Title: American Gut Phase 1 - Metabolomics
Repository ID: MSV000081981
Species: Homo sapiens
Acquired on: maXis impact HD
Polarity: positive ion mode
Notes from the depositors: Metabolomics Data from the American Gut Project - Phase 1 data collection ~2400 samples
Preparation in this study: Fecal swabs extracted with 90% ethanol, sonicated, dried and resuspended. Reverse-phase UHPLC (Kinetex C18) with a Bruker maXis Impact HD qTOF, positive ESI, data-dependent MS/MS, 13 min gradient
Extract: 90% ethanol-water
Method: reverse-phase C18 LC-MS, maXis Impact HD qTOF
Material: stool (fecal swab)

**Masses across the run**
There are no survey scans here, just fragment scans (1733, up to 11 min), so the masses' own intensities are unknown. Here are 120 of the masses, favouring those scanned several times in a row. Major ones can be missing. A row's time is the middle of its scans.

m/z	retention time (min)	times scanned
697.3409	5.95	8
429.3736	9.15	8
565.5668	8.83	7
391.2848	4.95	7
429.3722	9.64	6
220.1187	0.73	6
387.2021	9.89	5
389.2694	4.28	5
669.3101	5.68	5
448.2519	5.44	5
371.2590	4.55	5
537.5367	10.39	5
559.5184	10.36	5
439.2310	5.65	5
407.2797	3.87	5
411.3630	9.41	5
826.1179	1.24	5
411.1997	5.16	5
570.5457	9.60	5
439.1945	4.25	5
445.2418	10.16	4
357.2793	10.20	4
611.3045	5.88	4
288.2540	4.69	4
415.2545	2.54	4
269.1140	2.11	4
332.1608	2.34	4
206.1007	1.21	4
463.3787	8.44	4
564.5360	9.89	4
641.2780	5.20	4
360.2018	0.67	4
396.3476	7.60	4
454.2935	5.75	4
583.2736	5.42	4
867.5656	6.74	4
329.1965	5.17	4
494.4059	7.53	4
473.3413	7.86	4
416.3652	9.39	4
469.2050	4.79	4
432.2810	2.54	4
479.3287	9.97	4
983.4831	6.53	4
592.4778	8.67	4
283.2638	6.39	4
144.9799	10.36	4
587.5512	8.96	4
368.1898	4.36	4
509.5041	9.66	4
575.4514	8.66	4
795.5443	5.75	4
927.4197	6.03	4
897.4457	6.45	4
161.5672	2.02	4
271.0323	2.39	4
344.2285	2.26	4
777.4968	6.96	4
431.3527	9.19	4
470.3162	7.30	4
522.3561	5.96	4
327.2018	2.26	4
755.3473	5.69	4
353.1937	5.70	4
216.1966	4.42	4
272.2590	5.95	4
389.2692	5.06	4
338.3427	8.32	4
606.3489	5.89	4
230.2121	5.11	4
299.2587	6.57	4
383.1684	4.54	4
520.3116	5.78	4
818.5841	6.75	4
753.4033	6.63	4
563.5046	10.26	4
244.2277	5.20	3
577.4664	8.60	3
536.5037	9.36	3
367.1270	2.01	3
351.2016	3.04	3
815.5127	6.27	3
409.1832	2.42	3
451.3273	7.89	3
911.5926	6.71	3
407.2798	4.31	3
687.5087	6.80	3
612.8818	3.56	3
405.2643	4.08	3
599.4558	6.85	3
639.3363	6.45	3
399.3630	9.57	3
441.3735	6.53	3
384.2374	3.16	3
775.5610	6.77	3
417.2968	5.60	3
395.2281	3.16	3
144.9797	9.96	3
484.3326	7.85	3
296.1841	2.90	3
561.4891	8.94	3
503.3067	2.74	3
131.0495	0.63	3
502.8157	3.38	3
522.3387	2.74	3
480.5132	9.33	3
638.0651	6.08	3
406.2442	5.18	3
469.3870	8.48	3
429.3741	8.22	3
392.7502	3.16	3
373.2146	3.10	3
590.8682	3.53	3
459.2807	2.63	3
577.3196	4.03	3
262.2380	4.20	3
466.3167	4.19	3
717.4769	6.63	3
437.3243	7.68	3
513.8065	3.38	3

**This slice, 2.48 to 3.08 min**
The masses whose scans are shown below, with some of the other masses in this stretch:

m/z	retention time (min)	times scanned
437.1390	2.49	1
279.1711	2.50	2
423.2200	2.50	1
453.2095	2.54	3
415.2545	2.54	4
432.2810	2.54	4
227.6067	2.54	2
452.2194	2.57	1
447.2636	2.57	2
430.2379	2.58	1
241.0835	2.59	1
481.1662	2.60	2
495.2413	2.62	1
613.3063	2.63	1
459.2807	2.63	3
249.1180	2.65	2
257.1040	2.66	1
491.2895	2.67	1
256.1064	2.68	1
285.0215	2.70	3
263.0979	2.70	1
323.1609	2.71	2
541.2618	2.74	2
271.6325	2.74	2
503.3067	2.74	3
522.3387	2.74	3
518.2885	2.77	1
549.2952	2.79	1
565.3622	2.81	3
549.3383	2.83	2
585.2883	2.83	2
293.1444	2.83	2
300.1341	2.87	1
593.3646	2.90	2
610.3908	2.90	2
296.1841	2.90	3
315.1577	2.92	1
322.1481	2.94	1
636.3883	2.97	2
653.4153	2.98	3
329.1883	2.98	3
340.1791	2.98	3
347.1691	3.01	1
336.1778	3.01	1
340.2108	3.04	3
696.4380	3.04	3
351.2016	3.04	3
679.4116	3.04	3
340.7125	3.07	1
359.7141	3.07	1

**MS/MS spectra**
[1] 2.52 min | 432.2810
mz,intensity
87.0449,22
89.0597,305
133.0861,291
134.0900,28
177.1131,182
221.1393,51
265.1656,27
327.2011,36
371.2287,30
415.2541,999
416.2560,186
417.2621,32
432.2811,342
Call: [M+NH4]+ of C18H38O10, probably Nonaethylene glycol, OCCOCCOCCOCCOCCOCCOCCOCCOCCO. Estimated probability 0.87. Class: Organooxygen compounds.
Peak assignments: m/z 89.0597 C4H9O2+; m/z 133.0861 C6H13O3+; m/z 177.1131 C8H17O4+; m/z 221.1393 C10H21O5+; m/z 415.2541 C18H39O10+; m/z 432.2811 C18H42NO10+ (precursor)
Ranked candidates for C18H38O10 [M+NH4]+: Nonaethylene glycol, OCCOCCOCCOCCOCCOCCOCCOCCOCCO: 0.87; something else: 0.13

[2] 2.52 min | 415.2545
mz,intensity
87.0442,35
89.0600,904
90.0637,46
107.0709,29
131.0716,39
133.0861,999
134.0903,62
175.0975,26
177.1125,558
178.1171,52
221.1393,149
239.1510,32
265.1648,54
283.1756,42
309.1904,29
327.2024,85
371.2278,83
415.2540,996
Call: Appears at about the same time as scan 1, and the two masses fit one molecule, C18H38O10, as [M+NH4]+ there and [M+H]+ here. [M+H]+ of Nonaethylene glycol (C18H38O10); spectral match. C(COCCOCCOCCOCCOCCOCCO)OCCOCCO. (Organic oxygen compounds > Organooxygen compounds).
Peak assignments: m/z 87.0442 C4H7O2+; m/z 89.0600 C4H9O2+; m/z 107.0709 C4H11O3+; m/z 133.0861 C6H13O3+; m/z 175.0975 C8H15O4+; m/z 177.1125 C8H17O4+; m/z 221.1393 C10H21O5+; m/z 265.1648 C12H25O6+; m/z 283.1756 C12H27O7+; m/z 309.1904 C14H29O7+; m/z 327.2024 C14H31O8+; m/z 371.2278 C16H35O9+; m/z 415.2540 C18H39O10+ (precursor)

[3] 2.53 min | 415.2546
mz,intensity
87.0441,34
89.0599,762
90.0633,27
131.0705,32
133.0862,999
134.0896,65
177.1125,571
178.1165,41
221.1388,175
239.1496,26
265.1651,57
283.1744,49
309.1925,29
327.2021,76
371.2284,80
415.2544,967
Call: Appears at about the same time as scan 1, and together they fit one molecule, C18H38O10, as [M+NH4]+ there and [M+H]+ here. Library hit: Nonaethylene glycol; C18H38O10; [M+H]+; OCCOCCOCCOCCOCCOCCOCCOCCOCCO. Compound class: Organic oxygen compounds / Organooxygen compounds.
Peak assignments: m/z 87.0441 C4H7O2+; m/z 89.0599 C4H9O2+; m/z 131.0705 C6H11O3+; m/z 133.0862 C6H13O3+; m/z 177.1125 C8H17O4+; m/z 221.1388 C10H21O5+; m/z 239.1496 C10H23O6+; m/z 265.1651 C12H25O6+; m/z 309.1925 C14H29O7+; m/z 327.2021 C14H31O8+; m/z 371.2284 C16H35O9+; m/z 415.2544 C18H39O10+ (precursor)

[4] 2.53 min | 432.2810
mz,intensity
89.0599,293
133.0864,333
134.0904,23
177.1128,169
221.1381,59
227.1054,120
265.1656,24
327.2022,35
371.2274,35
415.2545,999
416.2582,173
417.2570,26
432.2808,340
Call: [M+NH4]+ of C18H38O10, probably Nonaethylene glycol, OCCOCCOCCOCCOCCOCCOCCOCCOCCO. Estimated probability 0.87. Class: Organooxygen compounds.
Peak assignments: m/z 89.0599 C4H9O2+; m/z 133.0864 C6H13O3+; m/z 177.1128 C8H17O4+; m/z 221.1381 C10H21O5+; m/z 415.2545 C18H39O10+; m/z 432.2808 C18H42NO10+ (precursor)
Ranked candidates for C18H38O10 [M+NH4]+: Nonaethylene glycol, OCCOCCOCCOCCOCCOCCOCCOCCOCCO: 0.87; something else: 0.13

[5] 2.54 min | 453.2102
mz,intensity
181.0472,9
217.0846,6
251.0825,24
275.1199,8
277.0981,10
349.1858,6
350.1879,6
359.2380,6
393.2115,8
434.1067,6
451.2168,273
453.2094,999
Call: Elutes with scan 1, and the two masses fit one molecule, C18H38O10, as [M+NH4]+ there and [M+K]+ here. The ion is then C18H38KO10+.

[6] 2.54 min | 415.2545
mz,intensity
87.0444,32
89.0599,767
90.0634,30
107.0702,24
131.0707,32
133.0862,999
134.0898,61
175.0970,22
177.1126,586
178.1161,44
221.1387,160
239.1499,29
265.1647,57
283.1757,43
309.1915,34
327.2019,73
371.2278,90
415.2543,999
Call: Comes out with scan 1, and together they fit one molecule, C18H38O10, as [M+NH4]+ there and [M+H]+ here. Nonaethylene glycol, C18H38O10, [M+H]+, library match (level 2). SMILES OCCOCCOCCOCCOCCOCCOCCOCCOCCO. Class: Organic oxygen compounds / Organooxygen compounds.
Peak assignments: m/z 87.0444 C4H7O2+; m/z 89.0599 C4H9O2+; m/z 107.0702 C4H11O3+; m/z 131.0707 C6H11O3+; m/z 133.0862 C6H13O3+; m/z 175.0970 C8H15O4+; m/z 177.1126 C8H17O4+; m/z 221.1387 C10H21O5+; m/z 239.1499 C10H23O6+; m/z 265.1647 C12H25O6+; m/z 283.1757 C12H27O7+; m/z 309.1915 C14H29O7+; m/z 327.2019 C14H31O8+; m/z 371.2278 C16H35O9+; m/z 415.2543 C18H39O10+ (precursor)

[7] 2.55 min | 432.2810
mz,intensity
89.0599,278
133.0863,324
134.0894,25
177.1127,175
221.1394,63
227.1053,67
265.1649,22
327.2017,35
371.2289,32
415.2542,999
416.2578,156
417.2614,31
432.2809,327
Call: [M+NH4]+ of C18H38O10, probably Nonaethylene glycol, OCCOCCOCCOCCOCCOCCOCCOCCOCCO. Estimated probability 0.87. Class: Organooxygen compounds.
Peak assignments: m/z 89.0599 C4H9O2+; m/z 133.0863 C6H13O3+; m/z 177.1127 C8H17O4+; m/z 221.1394 C10H21O5+; m/z 415.2542 C18H39O10+; m/z 432.2809 C18H42NO10+ (precursor)
Ranked candidates for C18H38O10 [M+NH4]+: Nonaethylene glycol, OCCOCCOCCOCCOCCOCCOCCOCCOCCO: 0.87; something else: 0.13

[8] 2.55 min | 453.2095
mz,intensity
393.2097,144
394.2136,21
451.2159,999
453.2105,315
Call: Appears at about the same time as scan 1, and the two masses fit one molecule, C18H38O10, as [M+NH4]+ there and [M+K]+ here. So this ion is probably C18H38KO10+.

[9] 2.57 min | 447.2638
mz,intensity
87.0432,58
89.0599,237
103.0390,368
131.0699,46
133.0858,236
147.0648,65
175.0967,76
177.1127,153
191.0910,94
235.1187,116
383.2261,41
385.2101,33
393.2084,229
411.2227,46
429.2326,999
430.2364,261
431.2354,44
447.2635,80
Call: By mass alone: 133.0858 C6H13O3+, 103.0390 C4H7O3+, 89.0599 C4H9O2+. Formula: undetermined. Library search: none.

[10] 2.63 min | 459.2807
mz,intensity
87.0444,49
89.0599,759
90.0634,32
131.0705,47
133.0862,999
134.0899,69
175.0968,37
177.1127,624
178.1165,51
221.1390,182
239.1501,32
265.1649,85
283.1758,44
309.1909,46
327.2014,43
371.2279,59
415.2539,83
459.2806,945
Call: [M+H]+ of decaethylene glycol (C20H42O11); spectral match. OCCOCCOCCOCCOCCOCCOCCOCCOCCOCCO. Compound class: Organic oxygen compounds / Organooxygen compounds.
Peak assignments: m/z 87.0444 C4H7O2+; m/z 89.0599 C4H9O2+; m/z 131.0705 C6H11O3+; m/z 133.0862 C6H13O3+; m/z 175.0968 C8H15O4+; m/z 177.1127 C8H17O4+; m/z 221.1390 C10H21O5+; m/z 239.1501 C10H23O6+; m/z 265.1649 C12H25O6+; m/z 283.1758 C12H27O7+; m/z 309.1909 C14H29O7+; m/z 327.2014 C14H31O8+; m/z 371.2279 C16H35O9+; m/z 415.2539 C18H39O10+; m/z 459.2806 C20H43O11+ (precursor)

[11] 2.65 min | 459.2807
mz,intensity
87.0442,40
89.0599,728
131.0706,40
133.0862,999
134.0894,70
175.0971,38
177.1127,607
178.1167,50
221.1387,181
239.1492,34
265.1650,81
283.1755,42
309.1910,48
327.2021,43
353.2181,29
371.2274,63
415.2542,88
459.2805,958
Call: [M+H]+ of decaethylene glycol (C20H42O11); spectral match. OCCOCCOCCOCCOCCOCCOCCOCCOCCOCCO. (Organooxygen compounds).
Peak assignments: m/z 87.0442 C4H7O2+; m/z 89.0599 C4H9O2+; m/z 131.0706 C6H11O3+; m/z 133.0862 C6H13O3+; m/z 175.0971 C8H15O4+; m/z 177.1127 C8H17O4+; m/z 221.1387 C10H21O5+; m/z 239.1492 C10H23O6+; m/z 265.1650 C12H25O6+; m/z 283.1755 C12H27O7+; m/z 309.1910 C14H29O7+; m/z 327.2021 C14H31O8+; m/z 353.2181 C16H33O8+; m/z 371.2274 C16H35O9+; m/z 415.2542 C18H39O10+; m/z 459.2805 C20H43O11+ (precursor)

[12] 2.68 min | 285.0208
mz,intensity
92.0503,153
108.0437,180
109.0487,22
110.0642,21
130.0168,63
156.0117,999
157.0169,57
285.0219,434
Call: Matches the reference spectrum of Sulfachloropyridazine. Formula C10H9ClN4O2S, ion [M+H]+, structure Nc1ccc(S(=O)(=O)Nc2ccc(Cl)nn2)cc1. Ambiguous: Sulfaclozine (Nc1ccc(S(=O)(=O)Nc2cncc(Cl)n2)cc1) fits too. Belongs to Benzenoids > Benzene and substituted derivatives.
Peak assignments: m/z 92.0503 C6H6N+; m/z 108.0437 C6H6NO+; m/z 130.0168 C4H5ClN3+; m/z 156.0117 C6H6NO2S+; m/z 285.0219 C10H10ClN4O2S+ (precursor)

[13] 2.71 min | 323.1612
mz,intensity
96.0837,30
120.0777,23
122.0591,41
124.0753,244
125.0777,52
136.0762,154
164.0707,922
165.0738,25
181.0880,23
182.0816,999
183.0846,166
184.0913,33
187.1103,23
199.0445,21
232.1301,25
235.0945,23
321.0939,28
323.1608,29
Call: Best ion formula, uncertain: C16H23N2O5+. Estimated probability 0.51.
Peak assignments: m/z 124.0753 C7H10NO+; m/z 136.0762 C8H10NO+; m/z 164.0707 C9H10NO2+; m/z 182.0816 C9H12NO3+; m/z 323.1608 C16H23N2O5+ (precursor)

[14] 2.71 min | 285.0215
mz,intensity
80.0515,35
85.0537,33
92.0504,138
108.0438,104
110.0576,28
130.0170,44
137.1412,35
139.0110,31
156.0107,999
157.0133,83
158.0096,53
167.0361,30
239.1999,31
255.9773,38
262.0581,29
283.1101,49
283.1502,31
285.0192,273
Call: Tentatively Sulfachloropyridazine, Nc1ccc(S(=O)(=O)Nc2ccc(Cl)nn2)cc1 (C10H9ClN4O2S, [M+H]+). Estimated probability 0.54. Class: Benzene and substituted derivatives. This scan alone may not settle the call.
Peak assignments: m/z 92.0504 C6H6N+; m/z 108.0438 C6H6NO+; m/z 130.0170 C4H5ClN3+; m/z 285.0192 C10H10ClN4O2S+ (precursor)
Ranked candidates for C10H9ClN4O2S [M+H]+: Sulfachloropyridazine, Nc1ccc(S(=O)(=O)Nc2ccc(Cl)nn2)cc1: 0.54; Sulfaclozine, Nc1ccc(S(=O)(=O)Nc2cncc(Cl)n2)cc1: 0.32; sulfachlorpyrazine, Nc1ccc(S(=O)(=O)Nc2cnc(Cl)cn2)cc1: 0.03; something else: 0.11

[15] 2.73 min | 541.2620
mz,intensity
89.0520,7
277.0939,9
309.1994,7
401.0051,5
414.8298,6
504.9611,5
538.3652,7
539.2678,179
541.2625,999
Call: Best ion formula, uncertain: C22H46KO12+. This ion alone may not settle the call.

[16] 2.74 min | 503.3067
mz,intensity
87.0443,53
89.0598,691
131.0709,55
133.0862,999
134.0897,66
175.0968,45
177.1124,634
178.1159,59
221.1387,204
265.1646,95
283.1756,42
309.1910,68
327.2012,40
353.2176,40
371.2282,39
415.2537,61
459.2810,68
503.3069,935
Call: [M+H]+, C22H46O12, OCCOCCOCCOCCOCCOCCOCCOCCOCCOCCOCCO, undecaethylene glycol [level 2] No standard was run, so an isomer is possible. Compound class: Organic oxygen compounds > Organooxygen compounds.
Peak assignments: m/z 87.0443 C4H7O2+; m/z 89.0598 C4H9O2+; m/z 131.0709 C6H11O3+; m/z 133.0862 C6H13O3+; m/z 175.0968 C8H15O4+; m/z 177.1124 C8H17O4+; m/z 221.1387 C10H21O5+; m/z 265.1646 C12H25O6+; m/z 283.1756 C12H27O7+; m/z 327.2012 C14H31O8+; m/z 459.2810 C20H43O11+; m/z 503.3069 C22H47O12+ (precursor)

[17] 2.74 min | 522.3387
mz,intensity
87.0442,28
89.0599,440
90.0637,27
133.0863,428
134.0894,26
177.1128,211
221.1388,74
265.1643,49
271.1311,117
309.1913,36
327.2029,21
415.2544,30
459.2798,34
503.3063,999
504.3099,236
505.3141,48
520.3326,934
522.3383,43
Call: By mass alone: 133.0863 C6H13O3+, 89.0599 C4H9O2+. Formula: undetermined. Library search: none.

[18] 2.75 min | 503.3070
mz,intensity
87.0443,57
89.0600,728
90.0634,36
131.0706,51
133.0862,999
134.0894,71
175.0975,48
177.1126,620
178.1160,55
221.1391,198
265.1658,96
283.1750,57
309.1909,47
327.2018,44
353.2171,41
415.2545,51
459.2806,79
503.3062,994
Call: [M+H]+ of undecaethylene glycol (C22H46O12); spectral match. C(O)COCCOCCOCCOCCOCCOCCOCCOCCOCCOCCO. Class: Organic oxygen compounds / Organooxygen compounds.
Peak assignments: m/z 87.0443 C4H7O2+; m/z 89.0600 C4H9O2+; m/z 131.0706 C6H11O3+; m/z 133.0862 C6H13O3+; m/z 175.0975 C8H15O4+; m/z 177.1126 C8H17O4+; m/z 221.1391 C10H21O5+; m/z 265.1658 C12H25O6+; m/z 283.1750 C12H27O7+; m/z 327.2018 C14H31O8+; m/z 459.2806 C20H43O11+; m/z 503.3062 C22H47O12+ (precursor)

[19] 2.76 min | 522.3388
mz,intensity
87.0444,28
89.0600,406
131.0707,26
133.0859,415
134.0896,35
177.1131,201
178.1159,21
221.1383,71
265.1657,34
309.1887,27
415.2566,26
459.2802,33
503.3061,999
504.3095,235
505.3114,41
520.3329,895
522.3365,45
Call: By mass alone: 133.0859 C6H13O3+, 89.0600 C4H9O2+. Formula: undetermined. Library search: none.

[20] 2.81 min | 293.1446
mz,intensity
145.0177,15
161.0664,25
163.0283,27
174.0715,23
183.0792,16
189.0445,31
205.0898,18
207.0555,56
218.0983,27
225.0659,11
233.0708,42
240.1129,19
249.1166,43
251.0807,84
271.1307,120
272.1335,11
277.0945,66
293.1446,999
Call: Likely calcium adduct ion: CaC15H25O3+. Estimated probability 0.55.

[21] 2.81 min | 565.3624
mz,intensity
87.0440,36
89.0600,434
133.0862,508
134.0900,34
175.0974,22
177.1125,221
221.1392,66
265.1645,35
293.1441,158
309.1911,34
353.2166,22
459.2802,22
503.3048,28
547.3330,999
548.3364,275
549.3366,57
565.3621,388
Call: By mass alone: 133.0862 C6H13O3+, 89.0600 C4H9O2+. Formula: undetermined. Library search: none.

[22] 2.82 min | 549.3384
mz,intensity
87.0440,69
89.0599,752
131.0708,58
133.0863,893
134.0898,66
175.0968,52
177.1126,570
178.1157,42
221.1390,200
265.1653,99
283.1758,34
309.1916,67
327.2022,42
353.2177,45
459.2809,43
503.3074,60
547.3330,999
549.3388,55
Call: By mass alone: 133.0863 C6H13O3+, 131.0708 C6H11O3+, 89.0599 C4H9O2+, 87.0440 C4H7O2+. Formula: undetermined. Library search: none.

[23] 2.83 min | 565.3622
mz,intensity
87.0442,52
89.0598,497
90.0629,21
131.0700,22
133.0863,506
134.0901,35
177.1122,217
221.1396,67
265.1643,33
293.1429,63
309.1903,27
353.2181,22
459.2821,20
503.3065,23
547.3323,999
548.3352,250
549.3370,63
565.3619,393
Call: By mass alone: 133.0863 C6H13O3+, 89.0598 C4H9O2+, 87.0442 C4H7O2+. Formula: undetermined. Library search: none.

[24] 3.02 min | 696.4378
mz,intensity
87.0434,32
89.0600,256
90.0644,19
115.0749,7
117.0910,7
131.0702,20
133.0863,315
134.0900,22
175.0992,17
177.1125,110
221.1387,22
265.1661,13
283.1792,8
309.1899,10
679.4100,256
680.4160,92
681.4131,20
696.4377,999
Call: [M+NH4]+ of C30H62O16, probably HO-PEG15-OH, OCCOCCOCCOCCOCCOCCOCCOCCOCCOCCOCCOCCOCCOCCOCCO. Estimated probability 0.76. Class: Organooxygen compounds.
Peak assignments: m/z 87.0434 C4H7O2+; m/z 89.0600 C4H9O2+; m/z 131.0702 C6H11O3+; m/z 133.0863 C6H13O3+; m/z 177.1125 C8H17O4+; m/z 221.1387 C10H21O5+; m/z 679.4100 C30H63O16+; m/z 696.4377 C30H66NO16+ (precursor)
Ranked candidates for C30H62O16 [M+NH4]+: HO-PEG15-OH, OCCOCCOCCOCCOCCOCCOCCOCCOCCOCCOCCOCCOCCOCCOCCO: 0.76; something else: 0.24

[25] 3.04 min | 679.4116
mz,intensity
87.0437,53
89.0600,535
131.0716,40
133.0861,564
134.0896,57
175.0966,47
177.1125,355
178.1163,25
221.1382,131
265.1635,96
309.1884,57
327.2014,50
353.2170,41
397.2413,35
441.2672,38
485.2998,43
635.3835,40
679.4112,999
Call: Comes out with scan 24, and together they fit one molecule, C30H62O16, as [M+NH4]+ there and [M+H]+ here. That would make the ion C30H63O16+.
Peak assignments: m/z 87.0437 C4H7O2+; m/z 89.0600 C4H9O2+; m/z 133.0861 C6H13O3+; m/z 175.0966 C8H15O4+; m/z 177.1125 C8H17O4+; m/z 221.1382 C10H21O5+; m/z 327.2014 C14H31O8+; m/z 353.2170 C16H33O8+; m/z 635.3835 C28H59O15+; m/z 679.4112 C30H63O16+ (precursor)

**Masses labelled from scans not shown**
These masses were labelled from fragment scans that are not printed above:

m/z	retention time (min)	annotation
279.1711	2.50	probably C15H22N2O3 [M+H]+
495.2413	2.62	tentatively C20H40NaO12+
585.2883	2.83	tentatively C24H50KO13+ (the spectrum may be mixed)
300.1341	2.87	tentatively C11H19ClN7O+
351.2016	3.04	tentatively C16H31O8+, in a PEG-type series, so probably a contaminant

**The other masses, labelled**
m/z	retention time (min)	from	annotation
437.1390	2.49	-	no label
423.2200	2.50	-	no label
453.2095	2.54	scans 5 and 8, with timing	probably [M+K]+ of the molecule that gives 415.2545 (putatively Nonaethylene glycol), usually a lab contaminant
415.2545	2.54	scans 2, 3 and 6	putatively Nonaethylene glycol, C18H38O10 [M+H]+, usually a lab contaminant
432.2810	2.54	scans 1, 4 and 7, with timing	probably [M+NH4]+ of the molecule that gives 415.2545 (putatively Nonaethylene glycol), usually a lab contaminant
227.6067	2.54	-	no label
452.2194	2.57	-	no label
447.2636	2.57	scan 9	no label
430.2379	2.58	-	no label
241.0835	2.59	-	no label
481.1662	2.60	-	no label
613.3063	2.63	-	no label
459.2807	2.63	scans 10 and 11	putatively decaethylene glycol, C20H42O11 [M+H]+, usually a lab contaminant
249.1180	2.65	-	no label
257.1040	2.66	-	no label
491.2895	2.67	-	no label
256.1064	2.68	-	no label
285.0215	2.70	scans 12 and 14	putatively Sulfachloropyridazine or an isomer, C10H9ClN4O2S [M+H]+, often an added standard
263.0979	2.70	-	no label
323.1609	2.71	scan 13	tentatively C16H23N2O5+
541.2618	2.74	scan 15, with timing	probably [M+K]+ of the molecule that gives 503.3067 (putatively undecaethylene glycol), usually a lab contaminant
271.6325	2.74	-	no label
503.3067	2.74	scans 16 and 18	putatively undecaethylene glycol, C22H46O12 [M+H]+, usually a lab contaminant
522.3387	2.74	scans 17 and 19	no label
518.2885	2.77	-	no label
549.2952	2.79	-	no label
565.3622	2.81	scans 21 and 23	no label
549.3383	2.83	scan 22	no label
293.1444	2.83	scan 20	probably a calcium adduct ion
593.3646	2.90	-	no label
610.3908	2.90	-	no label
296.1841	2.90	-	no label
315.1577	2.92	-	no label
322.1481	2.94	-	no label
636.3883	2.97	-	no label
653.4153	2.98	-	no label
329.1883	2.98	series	likely an ethoxylated polymer, one of a series 44.026 Da apart in neutral mass
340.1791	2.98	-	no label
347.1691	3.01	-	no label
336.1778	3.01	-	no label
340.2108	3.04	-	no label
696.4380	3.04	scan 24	likely HO-PEG15-OH, C30H62O16 [M+NH4]+, usually a lab contaminant
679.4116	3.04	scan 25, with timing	probably [M+H]+ of the molecule that gives 696.4380 (likely HO-PEG15-OH), usually a lab contaminant
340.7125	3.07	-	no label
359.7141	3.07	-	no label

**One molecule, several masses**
- At 2.54 min, 3 masses probably come from one molecule, putatively Nonaethylene glycol (C18H38O10), usually a lab contaminant: 415.2545 [M+H]+, 432.2810 [M+NH4]+ and 453.2095 [M+K]+.
- At 2.74 min, 2 masses probably come from one molecule, putatively undecaethylene glycol (C22H46O12), usually a lab contaminant: 503.3067 [M+H]+ and 541.2618 [M+K]+.
- At 3.04 min, 2 masses probably come from one molecule, likely HO-PEG15-OH (C30H62O16), usually a lab contaminant: 696.4380 [M+NH4]+ and 679.4116 [M+H]+.